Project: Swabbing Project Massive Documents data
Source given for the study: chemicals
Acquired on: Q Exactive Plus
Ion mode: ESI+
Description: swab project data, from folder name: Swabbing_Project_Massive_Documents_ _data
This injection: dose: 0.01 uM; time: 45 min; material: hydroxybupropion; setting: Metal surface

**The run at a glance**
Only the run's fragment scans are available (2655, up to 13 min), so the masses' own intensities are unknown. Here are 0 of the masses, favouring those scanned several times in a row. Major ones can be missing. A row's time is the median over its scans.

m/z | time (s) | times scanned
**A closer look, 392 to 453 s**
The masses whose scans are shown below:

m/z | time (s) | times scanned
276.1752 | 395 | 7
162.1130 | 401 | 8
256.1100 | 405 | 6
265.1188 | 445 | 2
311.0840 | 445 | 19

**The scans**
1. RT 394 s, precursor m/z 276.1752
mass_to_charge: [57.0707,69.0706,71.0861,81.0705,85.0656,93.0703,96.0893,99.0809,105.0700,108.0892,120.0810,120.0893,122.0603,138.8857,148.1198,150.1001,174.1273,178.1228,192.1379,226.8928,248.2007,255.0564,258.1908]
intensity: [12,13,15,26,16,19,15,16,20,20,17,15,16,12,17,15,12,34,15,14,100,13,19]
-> Best ion formula, uncertain: C20H22N+. A better scan would help confirm this.

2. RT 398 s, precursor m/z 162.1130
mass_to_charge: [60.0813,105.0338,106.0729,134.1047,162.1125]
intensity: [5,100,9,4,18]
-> Best ion formula, uncertain: C7H16NO3+. Much of the strong signal is not assigned to this ion.

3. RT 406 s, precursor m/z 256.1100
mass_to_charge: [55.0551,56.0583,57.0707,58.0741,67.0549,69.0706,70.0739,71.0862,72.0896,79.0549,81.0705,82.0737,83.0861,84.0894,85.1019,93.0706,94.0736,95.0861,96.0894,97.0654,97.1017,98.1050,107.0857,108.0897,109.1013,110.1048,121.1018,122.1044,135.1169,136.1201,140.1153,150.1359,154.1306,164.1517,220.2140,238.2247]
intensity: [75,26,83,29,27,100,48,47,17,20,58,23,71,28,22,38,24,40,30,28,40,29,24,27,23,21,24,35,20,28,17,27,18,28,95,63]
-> Best ion formula, uncertain: C13H19ClNO2+. A better scan would help confirm this. Confidence 0.76.
Annotated peaks:
55.0551 = C4H7+
57.0707 = C4H9+
67.0549 = C5H7+
69.0706 = C5H9+
71.0862 = C5H11+
79.0549 = C6H7+
81.0705 = C6H9+
83.0861 = C6H11+
85.1019 = C6H13+
93.0706 = C7H9+
95.0861 = C7H11+
97.0654 = C6H9O+
97.1017 = C7H13+
107.0857 = C8H11+
109.1013 = C8H13+
135.1169 = C10H15+

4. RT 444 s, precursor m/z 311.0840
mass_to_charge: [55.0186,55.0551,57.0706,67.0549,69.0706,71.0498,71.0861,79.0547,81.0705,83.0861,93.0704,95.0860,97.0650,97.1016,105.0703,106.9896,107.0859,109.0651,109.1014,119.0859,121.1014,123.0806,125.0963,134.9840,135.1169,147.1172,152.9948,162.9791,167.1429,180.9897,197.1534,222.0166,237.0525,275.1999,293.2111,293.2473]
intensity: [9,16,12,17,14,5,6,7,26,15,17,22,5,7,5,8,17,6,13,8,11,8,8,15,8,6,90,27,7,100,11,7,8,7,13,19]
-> Fragments with one fitting formula: 119.0859 C9H11+, 109.1014 C8H13+, 107.0859 C8H11+, 105.0703 C8H9+, 97.1016 C7H13+, 95.0860 C7H11+, 93.0704 C7H9+, 83.0861 C6H11+, 81.0705 C6H9+, 79.0547 C6H7+, 71.0861 C5H11+, 71.0498 C4H7O+, 69.0706 C5H9+, 67.0549 C5H7+, 57.0706 C4H9+, 55.0551 C4H7+, 55.0186 C3H3O+.

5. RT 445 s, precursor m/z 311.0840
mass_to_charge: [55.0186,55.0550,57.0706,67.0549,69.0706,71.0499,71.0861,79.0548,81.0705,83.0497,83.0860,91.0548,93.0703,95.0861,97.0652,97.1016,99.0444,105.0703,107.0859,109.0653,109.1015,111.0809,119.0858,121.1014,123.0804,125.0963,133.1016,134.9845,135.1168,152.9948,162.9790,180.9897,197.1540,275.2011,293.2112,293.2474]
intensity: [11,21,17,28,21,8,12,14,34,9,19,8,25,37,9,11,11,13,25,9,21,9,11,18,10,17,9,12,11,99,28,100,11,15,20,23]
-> Fragments with one fitting formula: 119.0858 C9H11+, 109.1015 C8H13+, 107.0859 C8H11+, 105.0703 C8H9+, 97.1016 C7H13+, 95.0861 C7H11+, 93.0703 C7H9+, 91.0548 C7H7+, 83.0860 C6H11+, 83.0497 C5H7O+, 81.0705 C6H9+, 79.0548 C6H7+, 71.0861 C5H11+, 71.0499 C4H7O+, 69.0706 C5H9+, 67.0549 C5H7+, 57.0706 C4H9+, 55.0550 C4H7+, 55.0186 C3H3O+.

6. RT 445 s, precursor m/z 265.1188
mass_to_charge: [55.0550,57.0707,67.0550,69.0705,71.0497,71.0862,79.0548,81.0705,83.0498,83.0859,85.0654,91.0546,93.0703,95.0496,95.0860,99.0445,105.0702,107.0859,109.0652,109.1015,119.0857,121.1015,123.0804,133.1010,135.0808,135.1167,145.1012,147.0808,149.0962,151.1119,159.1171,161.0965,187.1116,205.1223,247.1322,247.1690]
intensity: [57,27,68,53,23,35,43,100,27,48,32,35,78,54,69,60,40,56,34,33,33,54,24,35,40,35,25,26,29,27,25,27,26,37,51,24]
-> C13H17N2O4+; most likely C13H16N2O4 as [M+H]+. No structure assigned. A better scan would help confirm this. Confidence 0.73.
Annotated peaks:
55.0550 = C4H7+
57.0707 = C4H9+
67.0550 = C5H7+
69.0705 = C5H9+
71.0497 = C4H7O+
71.0862 = C5H11+
79.0548 = C6H7+
81.0705 = C6H9+
83.0498 = C5H7O+
83.0859 = C6H11+
85.0654 = C5H9O+
91.0546 = C7H7+
93.0703 = C7H9+
95.0496 = C6H7O+
95.0860 = C7H11+
99.0445 = C5H7O2+
105.0702 = C8H9+
107.0859 = C8H11+
109.0652 = C7H9O+
109.1015 = C8H13+
119.0857 = C9H11+
123.0804 = C8H11O+
133.1010 = C10H13+
135.0808 = C9H11O+
135.1167 = C10H15+
145.1012 = C11H13+
147.0808 = C10H11O+
149.0962 = C10H13O+
151.1119 = C10H15O+
159.1171 = C12H15+
161.0965 = C11H13O+
Structure candidates for C13H16N2O4 [M+H]+, most likely first:
Phenylacetylglutamine, NC(=O)CCC(NC(=O)Cc1ccccc1)C(=O)O: 0.23
something else: 0.77

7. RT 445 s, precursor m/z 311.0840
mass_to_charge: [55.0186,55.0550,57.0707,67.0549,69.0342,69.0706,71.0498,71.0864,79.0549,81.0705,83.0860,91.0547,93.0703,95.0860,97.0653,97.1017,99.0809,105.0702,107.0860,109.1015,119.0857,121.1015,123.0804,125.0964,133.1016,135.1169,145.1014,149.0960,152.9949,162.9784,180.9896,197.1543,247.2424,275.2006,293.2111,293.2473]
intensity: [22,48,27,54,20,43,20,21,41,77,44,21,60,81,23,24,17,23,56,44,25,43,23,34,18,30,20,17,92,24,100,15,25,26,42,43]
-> Fragments with one fitting formula: 145.1014 C11H13+, 119.0857 C9H11+, 109.1015 C8H13+, 107.0860 C8H11+, 105.0702 C8H9+, 97.1017 C7H13+, 95.0860 C7H11+, 93.0703 C7H9+, 91.0547 C7H7+, 83.0860 C6H11+, 81.0705 C6H9+, 79.0549 C6H7+, 71.0864 C5H11+, 71.0498 C4H7O+, 69.0706 C5H9+, 69.0342 C4H5O+, 67.0549 C5H7+, 57.0707 C4H9+, 55.0550 C4H7+, 55.0186 C3H3O+.

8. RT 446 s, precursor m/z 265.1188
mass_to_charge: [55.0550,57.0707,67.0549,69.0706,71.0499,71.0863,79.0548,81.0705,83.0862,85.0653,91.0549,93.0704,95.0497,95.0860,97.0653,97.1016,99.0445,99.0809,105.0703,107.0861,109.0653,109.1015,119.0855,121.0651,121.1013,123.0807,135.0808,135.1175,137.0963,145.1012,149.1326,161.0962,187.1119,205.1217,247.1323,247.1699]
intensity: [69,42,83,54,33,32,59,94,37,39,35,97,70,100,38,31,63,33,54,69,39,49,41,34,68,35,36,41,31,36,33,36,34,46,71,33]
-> C13H17N2O4+; most likely C13H16N2O4 as [M+H]+. No structure assigned. A better scan would help confirm this. Confidence 0.73.
Annotated peaks:
55.0550 = C4H7+
57.0707 = C4H9+
67.0549 = C5H7+
69.0706 = C5H9+
71.0499 = C4H7O+
71.0863 = C5H11+
79.0548 = C6H7+
81.0705 = C6H9+
83.0862 = C6H11+
85.0653 = C5H9O+
91.0549 = C7H7+
93.0704 = C7H9+
95.0497 = C6H7O+
95.0860 = C7H11+
97.0653 = C6H9O+
97.1016 = C7H13+
99.0445 = C5H7O2+
99.0809 = C6H11O+
105.0703 = C8H9+
107.0861 = C8H11+
109.0653 = C7H9O+
109.1015 = C8H13+
119.0855 = C9H11+
121.0651 = C8H9O+
123.0807 = C8H11O+
135.0808 = C9H11O+
135.1175 = C10H15+
137.0963 = C9H13O+
145.1012 = C11H13+
149.1326 = C11H17+
161.0962 = C11H13O+
Structure candidates for C13H16N2O4 [M+H]+, most likely first:
Phenylacetylglutamine, NC(=O)CCC(NC(=O)Cc1ccccc1)C(=O)O: 0.23
something else: 0.77

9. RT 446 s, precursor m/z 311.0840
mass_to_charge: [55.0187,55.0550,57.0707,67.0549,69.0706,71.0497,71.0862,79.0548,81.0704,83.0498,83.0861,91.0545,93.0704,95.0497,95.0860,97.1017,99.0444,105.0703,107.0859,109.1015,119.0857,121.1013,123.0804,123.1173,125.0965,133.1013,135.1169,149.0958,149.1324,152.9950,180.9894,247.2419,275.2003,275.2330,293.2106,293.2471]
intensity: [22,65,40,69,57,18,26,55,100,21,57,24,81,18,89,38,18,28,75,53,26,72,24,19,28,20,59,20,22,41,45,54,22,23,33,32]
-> Candidate ion formulas, none certain: C18H16O3P+, score 0.53; C19H16ClO2+, score 0.18. Top candidate: [M+H]+ of C18H15O3P. If C18H16O3P+: peaks explained: 119.0857 C9H11+, 107.0859 C8H11+, 105.0703 C8H9+, 93.0704 C7H9+, 91.0545 C7H7+, 81.0704 C6H9+, 79.0548 C6H7+, 69.0706 C5H9+, 67.0549 C5H7+, 57.0707 C4H9+, 55.0550 C4H7+.

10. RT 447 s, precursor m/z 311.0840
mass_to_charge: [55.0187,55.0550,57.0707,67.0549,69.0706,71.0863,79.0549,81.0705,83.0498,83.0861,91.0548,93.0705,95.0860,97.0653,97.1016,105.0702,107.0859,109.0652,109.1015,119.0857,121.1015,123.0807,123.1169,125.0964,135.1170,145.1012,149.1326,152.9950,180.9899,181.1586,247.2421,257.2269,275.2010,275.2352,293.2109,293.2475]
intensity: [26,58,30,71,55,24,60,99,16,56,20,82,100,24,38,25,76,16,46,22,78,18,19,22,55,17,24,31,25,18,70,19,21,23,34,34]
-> Candidate ion formulas, none certain: C18H16O3P+, score 0.52; C19H16ClO2+, score 0.17. Top candidate: [M+H]+ of C18H15O3P. If C18H16O3P+: fragment formulas: 119.0857 C9H11+, 107.0859 C8H11+, 105.0702 C8H9+, 93.0705 C7H9+, 91.0548 C7H7+, 81.0705 C6H9+, 79.0549 C6H7+, 69.0706 C5H9+, 67.0549 C5H7+, 57.0707 C4H9+, 55.0550 C4H7+.

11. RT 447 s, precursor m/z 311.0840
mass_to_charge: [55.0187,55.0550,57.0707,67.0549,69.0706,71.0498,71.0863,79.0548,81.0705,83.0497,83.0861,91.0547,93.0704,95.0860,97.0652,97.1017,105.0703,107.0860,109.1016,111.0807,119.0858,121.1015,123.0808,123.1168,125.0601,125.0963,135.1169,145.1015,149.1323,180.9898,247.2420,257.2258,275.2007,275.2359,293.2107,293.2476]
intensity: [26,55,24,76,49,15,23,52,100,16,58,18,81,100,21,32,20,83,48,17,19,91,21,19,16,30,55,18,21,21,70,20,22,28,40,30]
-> Candidate ion formulas, none certain: C19H16ClO2+, score 0.41; C18H16O3P+, score 0.39. Fragments with one fitting formula: 145.1015 C11H13+, 119.0858 C9H11+, 109.1016 C8H13+, 107.0860 C8H11+, 105.0703 C8H9+, 97.1017 C7H13+, 95.0860 C7H11+, 93.0704 C7H9+, 91.0547 C7H7+, 83.0861 C6H11+, 81.0705 C6H9+, 79.0548 C6H7+, 71.0863 C5H11+, 71.0498 C4H7O+, 69.0706 C5H9+, 67.0549 C5H7+, 57.0707 C4H9+, 55.0550 C4H7+, 55.0187 C3H3O+.

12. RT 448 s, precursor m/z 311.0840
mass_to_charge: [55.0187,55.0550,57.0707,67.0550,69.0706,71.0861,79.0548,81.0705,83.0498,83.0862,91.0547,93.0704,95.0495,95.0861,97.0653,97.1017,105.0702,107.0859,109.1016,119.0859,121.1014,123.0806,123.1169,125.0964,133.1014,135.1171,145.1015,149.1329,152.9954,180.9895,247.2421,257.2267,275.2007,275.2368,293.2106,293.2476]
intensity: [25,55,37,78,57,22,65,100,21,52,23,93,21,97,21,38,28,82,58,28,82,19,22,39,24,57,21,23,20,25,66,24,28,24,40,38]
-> Candidate ion formulas, none certain: C19H16ClO2+, score 0.41; C18H16O3P+, score 0.39. Fragments with one fitting formula: 145.1015 C11H13+, 119.0859 C9H11+, 109.1016 C8H13+, 107.0859 C8H11+, 105.0702 C8H9+, 97.1017 C7H13+, 95.0861 C7H11+, 93.0704 C7H9+, 91.0547 C7H7+, 83.0862 C6H11+, 83.0498 C5H7O+, 81.0705 C6H9+, 79.0548 C6H7+, 71.0861 C5H11+, 69.0706 C5H9+, 67.0550 C5H7+, 57.0707 C4H9+, 55.0550 C4H7+, 55.0187 C3H3O+.

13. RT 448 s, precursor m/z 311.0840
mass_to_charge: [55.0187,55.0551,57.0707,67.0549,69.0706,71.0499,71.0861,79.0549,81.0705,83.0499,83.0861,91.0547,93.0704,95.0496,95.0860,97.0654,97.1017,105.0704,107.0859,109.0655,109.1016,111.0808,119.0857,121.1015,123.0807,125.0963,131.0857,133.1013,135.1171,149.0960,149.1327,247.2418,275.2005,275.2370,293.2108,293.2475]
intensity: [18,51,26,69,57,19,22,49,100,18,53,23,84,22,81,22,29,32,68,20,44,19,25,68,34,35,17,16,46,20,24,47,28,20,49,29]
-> Candidate ion formulas, none certain: C19H16ClO2+, score 0.41; C18H16O3P+, score 0.39. Fragments with one fitting formula: 131.0857 C10H11+, 119.0857 C9H11+, 109.1016 C8H13+, 109.0655 C7H9O+, 107.0859 C8H11+, 105.0704 C8H9+, 97.1017 C7H13+, 97.0654 C6H9O+, 95.0860 C7H11+, 93.0704 C7H9+, 91.0547 C7H7+, 83.0861 C6H11+, 83.0499 C5H7O+, 81.0705 C6H9+, 79.0549 C6H7+, 71.0861 C5H11+, 71.0499 C4H7O+, 69.0706 C5H9+, 67.0549 C5H7+, 57.0707 C4H9+, 55.0551 C4H7+, 55.0187 C3H3O+.

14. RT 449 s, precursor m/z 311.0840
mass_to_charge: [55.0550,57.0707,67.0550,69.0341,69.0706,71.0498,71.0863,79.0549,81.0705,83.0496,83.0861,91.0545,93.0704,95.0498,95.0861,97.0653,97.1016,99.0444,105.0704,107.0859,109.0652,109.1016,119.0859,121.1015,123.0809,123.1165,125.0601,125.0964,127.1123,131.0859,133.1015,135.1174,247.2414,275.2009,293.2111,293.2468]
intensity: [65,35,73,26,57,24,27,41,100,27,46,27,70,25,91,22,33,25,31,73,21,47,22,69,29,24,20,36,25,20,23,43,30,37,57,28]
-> Candidate ion formulas, none certain: C19H16ClO2+, score 0.42; C18H16O3P+, score 0.39. Fragments with one fitting formula: 131.0859 C10H11+, 119.0859 C9H11+, 109.1016 C8H13+, 107.0859 C8H11+, 105.0704 C8H9+, 97.1016 C7H13+, 95.0861 C7H11+, 95.0498 C6H7O+, 93.0704 C7H9+, 91.0545 C7H7+, 83.0861 C6H11+, 81.0705 C6H9+, 79.0549 C6H7+, 71.0863 C5H11+, 71.0498 C4H7O+, 69.0706 C5H9+, 69.0341 C4H5O+, 67.0550 C5H7+, 57.0707 C4H9+, 55.0550 C4H7+.

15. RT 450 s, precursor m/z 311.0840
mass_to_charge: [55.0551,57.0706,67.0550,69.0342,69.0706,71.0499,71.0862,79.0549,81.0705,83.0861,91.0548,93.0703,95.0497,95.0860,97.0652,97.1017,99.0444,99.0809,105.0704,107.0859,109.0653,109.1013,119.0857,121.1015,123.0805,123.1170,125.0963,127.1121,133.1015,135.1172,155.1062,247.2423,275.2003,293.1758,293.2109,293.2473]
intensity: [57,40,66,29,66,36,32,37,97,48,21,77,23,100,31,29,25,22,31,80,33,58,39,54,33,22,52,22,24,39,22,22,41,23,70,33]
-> Candidate ion formulas, none certain: C19H16ClO2+, score 0.42; C18H16O3P+, score 0.38. Fragments with one fitting formula: 119.0857 C9H11+, 109.1013 C8H13+, 107.0859 C8H11+, 105.0704 C8H9+, 97.1017 C7H13+, 95.0860 C7H11+, 95.0497 C6H7O+, 93.0703 C7H9+, 91.0548 C7H7+, 83.0861 C6H11+, 81.0705 C6H9+, 79.0549 C6H7+, 71.0862 C5H11+, 71.0499 C4H7O+, 69.0706 C5H9+, 69.0342 C4H5O+, 67.0550 C5H7+, 57.0706 C4H9+, 55.0551 C4H7+.

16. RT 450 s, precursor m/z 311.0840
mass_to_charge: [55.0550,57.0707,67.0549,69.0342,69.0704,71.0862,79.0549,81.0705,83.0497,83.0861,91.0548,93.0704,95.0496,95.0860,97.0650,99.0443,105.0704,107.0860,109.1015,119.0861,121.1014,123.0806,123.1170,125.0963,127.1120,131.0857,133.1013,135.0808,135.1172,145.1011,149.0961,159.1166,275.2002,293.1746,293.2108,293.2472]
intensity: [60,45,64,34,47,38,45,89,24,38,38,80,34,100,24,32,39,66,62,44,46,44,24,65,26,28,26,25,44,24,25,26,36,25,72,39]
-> Candidate ion formulas, none certain: C19H16ClO2+, score 0.42; C18H16O3P+, score 0.42. Fragments with one fitting formula: 145.1011 C11H13+, 131.0857 C10H11+, 119.0861 C9H11+, 109.1015 C8H13+, 107.0860 C8H11+, 105.0704 C8H9+, 95.0860 C7H11+, 93.0704 C7H9+, 91.0548 C7H7+, 83.0861 C6H11+, 81.0705 C6H9+, 79.0549 C6H7+, 71.0862 C5H11+, 69.0704 C5H9+, 69.0342 C4H5O+, 67.0549 C5H7+, 57.0707 C4H9+, 55.0550 C4H7+.

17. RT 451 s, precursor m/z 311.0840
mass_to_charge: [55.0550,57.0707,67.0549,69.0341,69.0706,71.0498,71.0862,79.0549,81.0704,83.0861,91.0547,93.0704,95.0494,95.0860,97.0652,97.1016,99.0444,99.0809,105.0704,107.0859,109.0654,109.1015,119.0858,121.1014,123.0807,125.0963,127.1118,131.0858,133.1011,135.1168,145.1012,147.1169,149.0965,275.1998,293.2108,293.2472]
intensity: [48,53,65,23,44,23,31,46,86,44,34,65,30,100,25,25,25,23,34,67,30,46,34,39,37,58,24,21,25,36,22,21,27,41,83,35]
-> Fragments with one fitting formula: 145.1012 C11H13+, 131.0858 C10H11+, 119.0858 C9H11+, 109.1015 C8H13+, 109.0654 C7H9O+, 107.0859 C8H11+, 105.0704 C8H9+, 97.1016 C7H13+, 95.0860 C7H11+, 93.0704 C7H9+, 91.0547 C7H7+, 83.0861 C6H11+, 81.0704 C6H9+, 79.0549 C6H7+, 71.0862 C5H11+, 71.0498 C4H7O+, 69.0706 C5H9+, 69.0341 C4H5O+, 67.0549 C5H7+, 57.0707 C4H9+, 55.0550 C4H7+.

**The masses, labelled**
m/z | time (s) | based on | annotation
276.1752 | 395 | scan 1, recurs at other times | tentatively C20H22N+ (perhaps background, or a peak's tail)
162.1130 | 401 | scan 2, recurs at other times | tentatively C7H16NO3+ (the spectrum may be mixed) (perhaps background, or a peak's tail)
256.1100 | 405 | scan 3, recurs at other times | tentatively C13H19ClNO2+ (perhaps background, or a peak's tail)
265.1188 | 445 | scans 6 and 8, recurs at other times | probably C13H16N2O4 [M+H]+ (perhaps background, or a peak's tail)
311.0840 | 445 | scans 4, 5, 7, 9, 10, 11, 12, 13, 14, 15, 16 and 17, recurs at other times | unknown (perhaps background, or a peak's tail)